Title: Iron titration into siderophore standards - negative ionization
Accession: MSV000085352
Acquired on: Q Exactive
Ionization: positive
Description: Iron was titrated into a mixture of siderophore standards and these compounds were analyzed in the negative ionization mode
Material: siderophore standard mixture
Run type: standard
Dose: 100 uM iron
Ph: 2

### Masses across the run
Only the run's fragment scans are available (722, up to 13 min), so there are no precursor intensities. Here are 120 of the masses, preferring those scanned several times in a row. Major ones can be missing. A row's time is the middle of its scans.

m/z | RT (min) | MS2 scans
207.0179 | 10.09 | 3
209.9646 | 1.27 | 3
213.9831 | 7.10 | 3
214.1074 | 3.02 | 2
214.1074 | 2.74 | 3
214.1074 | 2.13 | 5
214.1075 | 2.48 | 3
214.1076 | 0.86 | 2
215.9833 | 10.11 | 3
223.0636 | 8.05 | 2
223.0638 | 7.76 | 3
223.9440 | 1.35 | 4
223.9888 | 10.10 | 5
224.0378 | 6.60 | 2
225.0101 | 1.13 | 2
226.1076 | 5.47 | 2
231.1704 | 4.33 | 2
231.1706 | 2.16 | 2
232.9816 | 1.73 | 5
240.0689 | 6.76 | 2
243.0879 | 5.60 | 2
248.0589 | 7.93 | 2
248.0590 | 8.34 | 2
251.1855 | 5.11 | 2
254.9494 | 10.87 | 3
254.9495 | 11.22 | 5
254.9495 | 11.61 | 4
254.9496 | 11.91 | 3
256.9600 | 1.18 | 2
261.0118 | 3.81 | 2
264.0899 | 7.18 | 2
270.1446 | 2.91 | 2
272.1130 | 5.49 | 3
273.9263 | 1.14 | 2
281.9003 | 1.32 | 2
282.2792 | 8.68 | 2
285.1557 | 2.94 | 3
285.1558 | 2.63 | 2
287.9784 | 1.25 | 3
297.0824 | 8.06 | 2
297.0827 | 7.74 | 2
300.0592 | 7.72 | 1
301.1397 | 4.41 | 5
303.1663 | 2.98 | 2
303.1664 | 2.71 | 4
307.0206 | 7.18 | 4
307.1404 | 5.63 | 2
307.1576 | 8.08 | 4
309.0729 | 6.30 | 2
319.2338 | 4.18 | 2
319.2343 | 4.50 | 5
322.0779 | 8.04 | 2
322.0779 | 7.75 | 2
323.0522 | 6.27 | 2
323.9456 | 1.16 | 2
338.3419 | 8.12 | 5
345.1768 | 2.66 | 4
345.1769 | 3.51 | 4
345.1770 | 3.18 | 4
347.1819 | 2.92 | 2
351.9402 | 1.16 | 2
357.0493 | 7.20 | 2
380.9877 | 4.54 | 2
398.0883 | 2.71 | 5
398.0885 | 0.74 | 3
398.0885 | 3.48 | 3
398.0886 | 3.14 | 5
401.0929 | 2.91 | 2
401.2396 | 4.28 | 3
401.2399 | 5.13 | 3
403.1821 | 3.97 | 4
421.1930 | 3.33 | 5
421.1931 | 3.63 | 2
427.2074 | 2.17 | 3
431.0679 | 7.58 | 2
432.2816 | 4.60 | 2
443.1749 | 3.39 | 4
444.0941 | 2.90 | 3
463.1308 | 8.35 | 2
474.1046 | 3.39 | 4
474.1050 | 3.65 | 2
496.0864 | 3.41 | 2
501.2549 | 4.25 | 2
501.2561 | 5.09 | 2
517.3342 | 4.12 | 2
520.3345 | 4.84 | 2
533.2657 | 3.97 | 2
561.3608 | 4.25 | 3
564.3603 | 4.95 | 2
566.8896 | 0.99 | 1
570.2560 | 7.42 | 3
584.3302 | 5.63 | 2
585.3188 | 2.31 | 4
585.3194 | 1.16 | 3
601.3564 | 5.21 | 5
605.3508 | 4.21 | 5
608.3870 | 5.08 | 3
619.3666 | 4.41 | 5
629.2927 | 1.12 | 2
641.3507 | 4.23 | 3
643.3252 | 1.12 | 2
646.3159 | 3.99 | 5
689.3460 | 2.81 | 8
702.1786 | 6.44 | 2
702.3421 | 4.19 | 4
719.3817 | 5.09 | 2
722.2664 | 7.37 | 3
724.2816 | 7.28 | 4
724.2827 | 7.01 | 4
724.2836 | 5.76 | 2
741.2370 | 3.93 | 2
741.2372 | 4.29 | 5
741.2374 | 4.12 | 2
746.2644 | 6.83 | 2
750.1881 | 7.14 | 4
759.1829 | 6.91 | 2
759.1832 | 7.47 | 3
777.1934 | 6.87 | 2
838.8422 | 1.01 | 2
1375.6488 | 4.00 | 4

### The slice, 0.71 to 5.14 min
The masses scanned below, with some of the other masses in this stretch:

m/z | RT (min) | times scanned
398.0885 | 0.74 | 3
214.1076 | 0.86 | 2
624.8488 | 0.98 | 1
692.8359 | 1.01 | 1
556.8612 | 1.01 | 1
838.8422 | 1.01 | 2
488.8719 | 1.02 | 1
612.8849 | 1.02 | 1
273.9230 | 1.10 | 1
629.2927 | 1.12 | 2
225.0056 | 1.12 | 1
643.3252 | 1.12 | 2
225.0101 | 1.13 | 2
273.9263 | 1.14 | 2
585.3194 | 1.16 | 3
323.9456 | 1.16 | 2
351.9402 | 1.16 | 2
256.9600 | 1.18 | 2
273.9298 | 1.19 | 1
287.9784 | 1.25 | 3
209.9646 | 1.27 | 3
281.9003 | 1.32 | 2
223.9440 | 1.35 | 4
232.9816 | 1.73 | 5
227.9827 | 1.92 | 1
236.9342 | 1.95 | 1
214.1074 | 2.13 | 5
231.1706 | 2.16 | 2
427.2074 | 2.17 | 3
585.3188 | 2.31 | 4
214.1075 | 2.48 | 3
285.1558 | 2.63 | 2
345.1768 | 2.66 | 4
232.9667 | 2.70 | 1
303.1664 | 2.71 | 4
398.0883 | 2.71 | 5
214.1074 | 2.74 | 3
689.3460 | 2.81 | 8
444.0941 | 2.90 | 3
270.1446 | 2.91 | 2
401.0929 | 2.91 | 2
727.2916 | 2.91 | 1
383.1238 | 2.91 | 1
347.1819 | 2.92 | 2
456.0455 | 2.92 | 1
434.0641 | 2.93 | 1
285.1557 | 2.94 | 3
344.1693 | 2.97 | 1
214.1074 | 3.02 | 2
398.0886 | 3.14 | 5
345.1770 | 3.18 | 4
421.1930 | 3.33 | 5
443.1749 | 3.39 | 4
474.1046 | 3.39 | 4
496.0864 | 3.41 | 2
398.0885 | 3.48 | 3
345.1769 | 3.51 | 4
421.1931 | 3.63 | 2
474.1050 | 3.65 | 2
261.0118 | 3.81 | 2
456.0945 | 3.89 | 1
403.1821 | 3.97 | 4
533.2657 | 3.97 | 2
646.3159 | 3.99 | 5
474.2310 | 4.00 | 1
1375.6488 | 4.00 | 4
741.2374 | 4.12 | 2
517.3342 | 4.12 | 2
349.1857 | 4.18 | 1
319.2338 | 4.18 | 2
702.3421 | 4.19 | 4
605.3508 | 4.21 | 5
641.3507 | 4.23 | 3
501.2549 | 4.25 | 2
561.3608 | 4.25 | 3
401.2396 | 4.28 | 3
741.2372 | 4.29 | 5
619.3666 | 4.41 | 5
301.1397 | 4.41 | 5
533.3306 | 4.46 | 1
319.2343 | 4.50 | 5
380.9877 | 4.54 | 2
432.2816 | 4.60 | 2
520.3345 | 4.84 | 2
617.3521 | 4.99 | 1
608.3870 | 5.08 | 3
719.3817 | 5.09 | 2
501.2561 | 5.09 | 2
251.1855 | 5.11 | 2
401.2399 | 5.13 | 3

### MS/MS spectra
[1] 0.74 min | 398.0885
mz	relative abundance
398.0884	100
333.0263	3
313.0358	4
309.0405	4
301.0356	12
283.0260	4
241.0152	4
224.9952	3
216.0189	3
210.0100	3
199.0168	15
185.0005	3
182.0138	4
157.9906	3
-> No annotation.

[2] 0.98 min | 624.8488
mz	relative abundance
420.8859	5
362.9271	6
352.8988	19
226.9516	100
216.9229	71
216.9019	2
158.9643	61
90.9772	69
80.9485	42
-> Reads as inorganic or metal-containing ion.

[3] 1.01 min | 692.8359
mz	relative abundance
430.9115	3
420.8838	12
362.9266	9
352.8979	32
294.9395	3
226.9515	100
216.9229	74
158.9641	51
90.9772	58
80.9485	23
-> Reads as inorganic or metal-containing ion.

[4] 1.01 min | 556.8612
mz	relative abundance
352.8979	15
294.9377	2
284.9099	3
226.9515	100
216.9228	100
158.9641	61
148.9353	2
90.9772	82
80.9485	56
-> Reads as inorganic or metal-containing ion.

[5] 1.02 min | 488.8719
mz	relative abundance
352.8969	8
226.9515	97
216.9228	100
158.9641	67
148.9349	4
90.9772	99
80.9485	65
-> Reads as inorganic or metal-containing ion.

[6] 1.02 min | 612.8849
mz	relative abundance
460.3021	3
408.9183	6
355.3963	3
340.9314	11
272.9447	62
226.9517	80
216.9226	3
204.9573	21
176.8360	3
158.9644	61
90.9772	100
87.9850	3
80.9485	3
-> Reads as inorganic or metal-containing ion.

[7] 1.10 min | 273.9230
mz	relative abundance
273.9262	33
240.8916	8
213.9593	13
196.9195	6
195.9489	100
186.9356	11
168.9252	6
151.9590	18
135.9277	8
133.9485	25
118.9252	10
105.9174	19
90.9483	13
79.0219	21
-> Reads as inorganic or metal-containing ion.

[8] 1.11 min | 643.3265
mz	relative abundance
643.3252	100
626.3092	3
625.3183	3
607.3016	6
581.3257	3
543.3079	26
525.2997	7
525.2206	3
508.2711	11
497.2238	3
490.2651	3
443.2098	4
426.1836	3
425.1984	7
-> Tentative formulas, best first: C31H51N2O10S+, score 0.40. Losses from the precursor: H2O to 625.3183.

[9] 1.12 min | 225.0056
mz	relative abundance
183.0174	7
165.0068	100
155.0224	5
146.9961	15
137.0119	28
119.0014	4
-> Tentative formulas, best first: C9H6ClN2O3+, score 0.09.

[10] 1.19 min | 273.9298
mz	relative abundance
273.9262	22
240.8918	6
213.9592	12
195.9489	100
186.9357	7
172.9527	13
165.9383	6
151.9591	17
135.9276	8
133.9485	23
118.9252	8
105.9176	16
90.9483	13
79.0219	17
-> Reads as inorganic or metal-containing ion.

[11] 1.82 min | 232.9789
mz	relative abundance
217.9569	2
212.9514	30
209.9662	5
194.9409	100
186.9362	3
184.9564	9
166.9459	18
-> Reads as inorganic or metal-containing ion.

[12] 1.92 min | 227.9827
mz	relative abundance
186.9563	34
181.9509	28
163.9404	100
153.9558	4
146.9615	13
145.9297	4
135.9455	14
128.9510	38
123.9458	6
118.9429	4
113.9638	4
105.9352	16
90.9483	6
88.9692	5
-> Reads as inorganic or metal-containing ion.

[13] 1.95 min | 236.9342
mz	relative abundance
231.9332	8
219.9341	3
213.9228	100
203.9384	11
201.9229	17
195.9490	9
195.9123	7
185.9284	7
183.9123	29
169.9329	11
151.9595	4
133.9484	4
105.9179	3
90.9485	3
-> Reads as inorganic or metal-containing ion.

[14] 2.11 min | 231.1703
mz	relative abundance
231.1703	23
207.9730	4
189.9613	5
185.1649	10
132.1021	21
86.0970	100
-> Tentatively H-Ile-Val-OH, CCC(C)C(N)C(=O)NC(C(=O)O)C(C)C or a related isomer (C11H22N2O3, [M+H]+). Class: Carboxylic acids and derivatives.
Ranked candidates for C11H22N2O3 [M+H]+: 0.25 H-Ile-Val-OH, CCC(C)C(N)C(=O)NC(C(=O)O)C(C)C; 0.06 Leucylvaline, CC(C)CC(N)C(=O)NC(C(=O)O)C(C)C; 0.69 none of these
Peaks: 231.1703: precursor; 185.1649: C10H21N2O+ loss of CH2O2; 132.1021: C6H14NO2+ loss of C5H9NO; 86.0970: C5H12N+

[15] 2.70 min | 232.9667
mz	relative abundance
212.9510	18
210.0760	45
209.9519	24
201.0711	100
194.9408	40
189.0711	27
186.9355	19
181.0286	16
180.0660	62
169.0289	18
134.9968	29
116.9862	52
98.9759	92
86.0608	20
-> The ion at 116.9862 would be the monomer if this is a proton-bound dimer.

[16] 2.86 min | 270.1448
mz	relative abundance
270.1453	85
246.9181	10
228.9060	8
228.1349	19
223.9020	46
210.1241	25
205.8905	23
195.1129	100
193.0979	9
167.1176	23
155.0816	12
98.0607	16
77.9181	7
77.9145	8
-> Losses from the precursor: C2H2O to 228.1349, C2H4O2 to 210.1241, C2H5NO2 to 195.1129. By mass alone: 98.0607 C5H8NO+.

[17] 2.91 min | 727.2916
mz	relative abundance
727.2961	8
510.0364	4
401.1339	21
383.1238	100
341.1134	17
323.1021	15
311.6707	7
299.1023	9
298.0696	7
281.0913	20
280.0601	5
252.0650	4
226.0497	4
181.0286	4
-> No annotation.

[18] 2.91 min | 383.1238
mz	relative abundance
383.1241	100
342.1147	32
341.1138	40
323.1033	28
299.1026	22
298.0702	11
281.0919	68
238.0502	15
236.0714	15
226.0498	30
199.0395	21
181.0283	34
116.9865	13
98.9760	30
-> Tentative formulas, best first: C20H19N2O6+, score 0.37. Losses from the precursor: C2H2O to 341.1138, C2H4O2 to 323.1033.

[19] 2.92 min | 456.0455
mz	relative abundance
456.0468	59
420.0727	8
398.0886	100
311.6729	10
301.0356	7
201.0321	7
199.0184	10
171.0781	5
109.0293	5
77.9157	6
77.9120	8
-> Tentative formulas, best first: C20H16ClNNaO8+, score 0.13. By mass alone: 109.0293 C6H5O2+.

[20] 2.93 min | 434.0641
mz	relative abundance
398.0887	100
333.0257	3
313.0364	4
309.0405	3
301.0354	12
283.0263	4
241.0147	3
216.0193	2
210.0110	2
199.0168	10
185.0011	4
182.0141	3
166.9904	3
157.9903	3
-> Tentative formulas, best first: C20H17ClNO8+, score 0.38. Losses from the precursor: HCl to 398.0887.

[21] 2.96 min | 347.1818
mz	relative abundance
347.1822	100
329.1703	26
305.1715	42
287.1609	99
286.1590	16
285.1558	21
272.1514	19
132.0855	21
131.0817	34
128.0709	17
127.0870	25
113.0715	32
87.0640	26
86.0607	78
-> Tentative formulas, best first: C15H27N2O7+, score 0.81. If right, neutral C15H26N2O7, [M+H]+. Under C15H27N2O7+: fragments: 329.1703 C15H25N2O6+, 305.1715 C13H25N2O6+, 287.1609 C13H23N2O5+, 131.0817 C5H11N2O2+, 128.0709 C6H10NO2+, 127.0870 C6H11N2O+, 113.0715 C5H9N2O+, 86.0607 C4H8NO+. Losses from the precursor: C2H2O to 305.1715, C2H4O2 to 287.1609.

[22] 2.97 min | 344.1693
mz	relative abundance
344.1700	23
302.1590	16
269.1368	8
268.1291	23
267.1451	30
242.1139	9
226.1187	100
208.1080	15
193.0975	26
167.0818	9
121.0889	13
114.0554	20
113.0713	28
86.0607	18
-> Losses from the precursor: C2H2O to 302.1590. By mass alone: 167.0818 C8H11N2O2+, 114.0554 C5H8NO2+, 113.0713 C5H9N2O+, 86.0607 C4H8NO+.

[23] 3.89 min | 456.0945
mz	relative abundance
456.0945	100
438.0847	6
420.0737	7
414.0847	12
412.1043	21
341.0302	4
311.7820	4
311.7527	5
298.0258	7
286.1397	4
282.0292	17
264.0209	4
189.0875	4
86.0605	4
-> Losses from the precursor: H2O to 438.0847, 2 H2O to 420.0737, C2H2O to 414.0847, CO2 to 412.1043. By mass alone: 86.0605 C4H8NO+.

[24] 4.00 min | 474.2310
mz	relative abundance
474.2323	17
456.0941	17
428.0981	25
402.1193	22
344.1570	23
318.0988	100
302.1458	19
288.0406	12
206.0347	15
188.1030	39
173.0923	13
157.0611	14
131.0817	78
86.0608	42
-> By mass alone: 173.0923 C7H13N2O3+, 157.0611 C6H9N2O3+, 131.0817 C5H11N2O2+, 86.0608 C4H8NO+.

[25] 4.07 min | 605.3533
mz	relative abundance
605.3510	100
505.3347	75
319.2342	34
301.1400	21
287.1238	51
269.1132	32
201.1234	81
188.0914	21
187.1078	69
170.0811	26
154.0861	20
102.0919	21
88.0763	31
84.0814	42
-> Composition C26H49N6O10+; not identified further. Class: Fatty Acyls.
Peaks: 605.3510: precursor; 505.3347: C22H45N6O7+; 319.2342: C14H31N4O4+; 287.1238: C12H19N2O6+; 269.1132: C12H17N2O5+; 201.1234: C9H17N2O3+; 188.0914: C8H14NO4+; 187.1078: C8H15N2O3+; 170.0811: C8H12NO3+; 154.0861: C8H12NO2+; 102.0919: C5H12NO+; 88.0763: C4H10NO+; 84.0814: C5H10N+

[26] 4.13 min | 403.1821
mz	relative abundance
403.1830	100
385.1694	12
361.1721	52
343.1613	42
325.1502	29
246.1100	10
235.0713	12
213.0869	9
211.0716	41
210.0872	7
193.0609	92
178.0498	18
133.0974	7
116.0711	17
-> C16H27N4O8+; most likely C16H26N4O8 as [M+H]+. No structure assigned.
Ranked candidates: 0.50 CC(=O)N(O)CCCNC(=O)CC1(O)CC(=O)N(CCCN(O)C(C)=O)C1=O as [M+H]+; 0.25 Schizokinen, CC(=O)N(O)CCCNC(=O)CC(O)(CC(=O)NCCCN(O)C(C)=O)C(=O)O as [M+H-H2O]+; 0.25 none of these
Peaks: 403.1830: precursor; 361.1721: C14H25N4O7+ loss of C2H2O; 343.1613: C14H23N4O6+ loss of C2H4O2; 325.1502: C14H21N4O5+ loss of C2H6O3; 213.0869: C9H13N2O4+; 211.0716: C9H11N2O4+; 210.0872: C9H12N3O3+; 193.0609: C9H9N2O3+; 178.0498: C9H8NO3+; 133.0974: C5H13N2O2+; 116.0711: C5H10NO2+

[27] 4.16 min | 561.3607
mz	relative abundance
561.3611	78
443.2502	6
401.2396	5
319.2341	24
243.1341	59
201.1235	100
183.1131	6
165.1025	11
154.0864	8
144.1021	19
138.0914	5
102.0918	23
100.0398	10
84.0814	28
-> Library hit: deferoxamine; C25H48N6O8; [M+H]+; O=C(C)N(O)CCCCCNC(=O)CCC(=O)N(O)CCCCCNC(=O)CCC(=O)N(O)CCCCCN. Regioisomers cannot be ruled out by MS2. (Organic acids and derivatives / Carboxylic acids and derivatives).
Peaks: 561.3611: precursor; 443.2502: C20H35N4O7+; 401.2396: C18H33N4O6+; 319.2341: C14H31N4O4+ (*N(O)CCCCCNC(=O)CCC(=O)N(O)CCCCCN); 243.1341: C11H19N2O4+ (*C(=O)CCC(=O)NCCCCCN(O)C(C)=O); 201.1235: C9H17N2O3+; 183.1131: C9H15N2O2+; 165.1025: C9H13N2O+; 154.0864: C8H12NO2+; 144.1021: C7H14NO2+ (*CCCCCN(O)C(C)=O); 138.0914: C8H12NO+; 102.0918: C5H12NO+; 100.0398: C4H6NO2+; 84.0814: C5H10N+

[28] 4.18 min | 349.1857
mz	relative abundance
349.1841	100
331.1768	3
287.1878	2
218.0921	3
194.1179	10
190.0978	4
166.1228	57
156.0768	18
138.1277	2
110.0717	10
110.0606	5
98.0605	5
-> Tentative formulas, best first: C17H25N4O4+, score 0.45. By mass alone: 156.0768 C6H10N3O2+, 110.0606 C6H8NO+, 98.0605 C5H8NO+.

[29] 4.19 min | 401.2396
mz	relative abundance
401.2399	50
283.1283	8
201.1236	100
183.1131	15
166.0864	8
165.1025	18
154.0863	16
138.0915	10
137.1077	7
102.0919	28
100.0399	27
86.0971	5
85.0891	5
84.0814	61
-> Tentative: Bisucaberin (C18H32N4O6, [M+H]+), O=C1CCC(=O)N(O)CCCCCNC(=O)CCC(=O)N(O)CCCCCN1, or a close isomer. Compound class: Phenylpropanoids and polyketides > Macrolactams.
Peaks: 401.2399: precursor; 283.1283: C13H19N2O5+; 201.1236: C9H17N2O3+; 183.1131: C9H15N2O2+; 166.0864: C9H12NO2+; 165.1025: C9H13N2O+; 154.0863: C8H12NO2+; 138.0915: C8H12NO+; 137.1077: C8H13N2+; 102.0919: C5H12NO+; 100.0399: C4H6NO2+; 86.0971: C5H12N+; 84.0814: C5H10N+

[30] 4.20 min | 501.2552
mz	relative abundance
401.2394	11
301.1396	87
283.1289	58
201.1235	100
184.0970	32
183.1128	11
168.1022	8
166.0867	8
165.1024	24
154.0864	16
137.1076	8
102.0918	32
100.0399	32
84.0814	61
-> C22H37N4O9+; most likely C22H36N4O9 as [M+H]+. No structure assigned.
Ranked candidates for C22H36N4O9 [M+H]+: 0.16 O=C1CCC(=O)OC(=O)CCC(=O)N(O)CCCCCNC(=O)CCC(=O)N(O)CCCCCN1 (in silico); 0.84 none of these
Peaks: 401.2394: C18H33N4O6+; 301.1396: C13H21N2O6+; 283.1289: C13H19N2O5+; 201.1235: C9H17N2O3+; 184.0970: C9H14NO3+; 183.1128: C9H15N2O2+; 168.1022: C9H14NO2+; 166.0867: C9H12NO2+; 165.1024: C9H13N2O+; 154.0864: C8H12NO2+; 137.1076: C8H13N2+; 102.0918: C5H12NO+; 100.0399: C4H6NO2+; 84.0814: C5H10N+

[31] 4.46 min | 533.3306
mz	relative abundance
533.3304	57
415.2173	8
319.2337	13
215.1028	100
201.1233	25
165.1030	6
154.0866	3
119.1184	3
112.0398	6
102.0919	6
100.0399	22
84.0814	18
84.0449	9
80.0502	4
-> C23H45N6O8+; most likely C23H44N6O8 as [M+H]+. No structure assigned. Class: Fatty Acyls.
Peaks: 533.3304: precursor; 319.2337: C14H31N4O4+; 215.1028: C9H15N2O4+; 201.1233: C9H17N2O3+; 165.1030: C9H13N2O+; 112.0398: C5H6NO2+; 102.0919: C5H12NO+; 100.0399: C4H6NO2+; 84.0814: C5H10N+; 84.0449: C4H6NO+

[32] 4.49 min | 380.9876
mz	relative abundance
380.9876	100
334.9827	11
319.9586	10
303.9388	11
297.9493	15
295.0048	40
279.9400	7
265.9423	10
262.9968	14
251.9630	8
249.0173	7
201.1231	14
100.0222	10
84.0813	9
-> Tentative formulas, best first: C10H9N2O12S+, score 0.41. Losses from the precursor: CH2O2 to 334.9827. By mass alone: 84.0813 C5H10N+. Commonly read as 84.0813 (lysine or pipecolate immonium), though other structures fit.

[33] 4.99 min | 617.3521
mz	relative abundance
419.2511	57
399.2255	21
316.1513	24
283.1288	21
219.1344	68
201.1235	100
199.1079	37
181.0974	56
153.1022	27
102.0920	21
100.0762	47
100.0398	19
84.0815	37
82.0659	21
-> Tentatively O=C1CCC(=O)N(O)CCCCCNC(=O)CCC(=O)N(O)CCCCCN(O)C(=O)CCC(=O)N(O)CCCCCN1 or a related isomer (C27H48N6O10, [M+H]+).
Peaks: 419.2511: C18H35N4O7+; 399.2255: C18H31N4O6+; 316.1513: C13H22N3O6+; 283.1288: C13H19N2O5+; 219.1344: C9H19N2O4+; 201.1235: C9H17N2O3+; 199.1079: C9H15N2O3+; 181.0974: C9H13N2O2+; 153.1022: C8H13N2O+; 102.0920: C5H12NO+; 100.0762: C5H10NO+; 100.0398: C4H6NO2+; 84.0815: C5H10N+; 82.0659: C5H8N+

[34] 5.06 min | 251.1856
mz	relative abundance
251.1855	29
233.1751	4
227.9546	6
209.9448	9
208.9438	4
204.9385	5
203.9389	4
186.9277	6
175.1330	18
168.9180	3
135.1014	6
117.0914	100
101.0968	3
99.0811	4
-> Tentative formulas, best first: C12H27O5+, score 0.90. If right, neutral C12H26O5, [M+H]+. Under C12H27O5+: fragments: 175.1330 C9H19O3+, 135.1014 C6H15O3+, 117.0914 C6H13O2+.

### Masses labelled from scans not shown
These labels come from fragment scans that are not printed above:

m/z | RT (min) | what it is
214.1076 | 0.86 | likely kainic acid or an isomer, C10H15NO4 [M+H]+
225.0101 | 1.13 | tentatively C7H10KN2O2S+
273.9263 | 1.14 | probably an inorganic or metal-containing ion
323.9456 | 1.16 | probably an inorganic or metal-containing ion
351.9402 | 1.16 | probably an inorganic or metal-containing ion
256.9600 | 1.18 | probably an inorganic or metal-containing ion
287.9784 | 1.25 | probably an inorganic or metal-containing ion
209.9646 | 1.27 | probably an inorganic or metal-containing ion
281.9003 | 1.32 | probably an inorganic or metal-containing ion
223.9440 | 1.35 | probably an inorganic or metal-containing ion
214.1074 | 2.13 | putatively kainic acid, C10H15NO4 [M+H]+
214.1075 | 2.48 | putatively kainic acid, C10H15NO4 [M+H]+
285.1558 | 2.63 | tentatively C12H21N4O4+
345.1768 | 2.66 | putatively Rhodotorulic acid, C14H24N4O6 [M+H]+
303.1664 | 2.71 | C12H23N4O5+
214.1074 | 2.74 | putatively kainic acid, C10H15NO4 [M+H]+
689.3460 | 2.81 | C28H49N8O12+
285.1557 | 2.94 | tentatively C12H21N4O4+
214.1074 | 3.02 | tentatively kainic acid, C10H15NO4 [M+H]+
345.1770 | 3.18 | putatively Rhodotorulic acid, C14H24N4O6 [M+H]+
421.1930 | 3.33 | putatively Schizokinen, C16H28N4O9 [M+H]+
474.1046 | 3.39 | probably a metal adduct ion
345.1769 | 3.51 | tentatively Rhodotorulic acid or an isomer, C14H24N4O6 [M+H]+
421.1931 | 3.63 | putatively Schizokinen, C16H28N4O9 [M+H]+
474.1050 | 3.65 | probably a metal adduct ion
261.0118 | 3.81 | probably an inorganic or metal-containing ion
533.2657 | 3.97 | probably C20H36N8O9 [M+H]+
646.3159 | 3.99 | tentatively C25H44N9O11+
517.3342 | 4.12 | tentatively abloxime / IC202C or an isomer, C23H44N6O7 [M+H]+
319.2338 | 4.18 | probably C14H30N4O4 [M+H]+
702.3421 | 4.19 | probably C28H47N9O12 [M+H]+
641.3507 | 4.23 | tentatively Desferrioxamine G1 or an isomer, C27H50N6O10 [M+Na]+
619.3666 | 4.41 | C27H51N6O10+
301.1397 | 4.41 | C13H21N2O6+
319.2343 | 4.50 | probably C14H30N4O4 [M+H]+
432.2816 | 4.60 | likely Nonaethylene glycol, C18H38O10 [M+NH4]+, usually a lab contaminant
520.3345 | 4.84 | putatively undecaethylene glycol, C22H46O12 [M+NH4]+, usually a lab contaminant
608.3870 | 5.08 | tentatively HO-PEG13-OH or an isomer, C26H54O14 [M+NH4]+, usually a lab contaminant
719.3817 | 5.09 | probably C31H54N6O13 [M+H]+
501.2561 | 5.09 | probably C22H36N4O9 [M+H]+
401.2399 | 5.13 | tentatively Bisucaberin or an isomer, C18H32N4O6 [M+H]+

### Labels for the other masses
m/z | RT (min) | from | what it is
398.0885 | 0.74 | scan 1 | unlabelled
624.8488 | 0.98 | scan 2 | probably an inorganic or metal-containing ion
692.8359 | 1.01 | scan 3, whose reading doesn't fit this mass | unlabelled
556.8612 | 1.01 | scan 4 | probably an inorganic or metal-containing ion
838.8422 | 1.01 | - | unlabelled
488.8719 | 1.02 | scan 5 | probably an inorganic or metal-containing ion
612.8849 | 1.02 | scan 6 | probably an inorganic or metal-containing ion
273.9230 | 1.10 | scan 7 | probably an inorganic or metal-containing ion
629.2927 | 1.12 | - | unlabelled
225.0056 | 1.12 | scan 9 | unlabelled
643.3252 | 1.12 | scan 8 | unlabelled
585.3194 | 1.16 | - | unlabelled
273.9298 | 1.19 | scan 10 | probably an inorganic or metal-containing ion
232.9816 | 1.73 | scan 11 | probably an inorganic or metal-containing ion
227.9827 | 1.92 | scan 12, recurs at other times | probably an inorganic or metal-containing ion (perhaps background, or a peak's tail)
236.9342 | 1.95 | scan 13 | probably an inorganic or metal-containing ion
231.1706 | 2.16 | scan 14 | tentatively H-Ile-Val-OH or an isomer, C11H22N2O3 [M+H]+
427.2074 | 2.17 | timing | probably [2M+H]+ of the molecule that gives 214.1074 (putatively kainic acid)
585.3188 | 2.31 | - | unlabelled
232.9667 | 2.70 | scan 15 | unlabelled
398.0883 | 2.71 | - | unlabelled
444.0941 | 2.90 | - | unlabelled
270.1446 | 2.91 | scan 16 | unlabelled
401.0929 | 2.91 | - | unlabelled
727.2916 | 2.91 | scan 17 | unlabelled
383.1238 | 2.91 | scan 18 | unlabelled
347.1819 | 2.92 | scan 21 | unlabelled
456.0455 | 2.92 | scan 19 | unlabelled
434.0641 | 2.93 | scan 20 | unlabelled
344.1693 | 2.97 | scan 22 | unlabelled
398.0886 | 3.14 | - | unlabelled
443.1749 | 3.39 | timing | probably [M+Na]+ of the molecule that gives 421.1930 (putatively Schizokinen)
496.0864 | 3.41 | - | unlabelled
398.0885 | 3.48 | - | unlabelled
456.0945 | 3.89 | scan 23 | unlabelled
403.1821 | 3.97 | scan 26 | probably C16H26N4O8 [M+H]+
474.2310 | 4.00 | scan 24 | unlabelled
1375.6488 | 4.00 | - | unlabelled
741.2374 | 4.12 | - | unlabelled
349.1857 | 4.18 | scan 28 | unlabelled
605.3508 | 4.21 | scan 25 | C26H49N6O10+
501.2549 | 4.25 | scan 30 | probably C22H36N4O9 [M+H]+
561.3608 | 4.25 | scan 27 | putatively deferoxamine, C25H48N6O8 [M+H]+
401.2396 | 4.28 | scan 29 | tentatively Bisucaberin or an isomer, C18H32N4O6 [M+H]+
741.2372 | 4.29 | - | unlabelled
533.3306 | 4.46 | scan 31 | probably C23H44N6O8 [M+H]+
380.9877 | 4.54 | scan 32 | unlabelled
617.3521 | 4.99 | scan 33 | tentatively O=C1CCC(=O)N(O)CCCCCNC(=O)CCC(=O)N(O)CCCCCN(O)C(=O)CCC(=O)N(O)CCCCCN1 or an isomer, C27H48N6O10 [M+H]+
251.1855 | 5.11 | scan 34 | unlabelled

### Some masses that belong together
- At 2.13 min, 2 masses probably come from one molecule, putatively kainic acid (C10H15NO4): 214.1074 [M+H]+ and 427.2074 [2M+H]+.
- At 3.33 min, 2 masses probably come from one molecule, putatively Schizokinen (C16H28N4O9): 421.1930 [M+H]+ and 443.1749 [M+Na]+.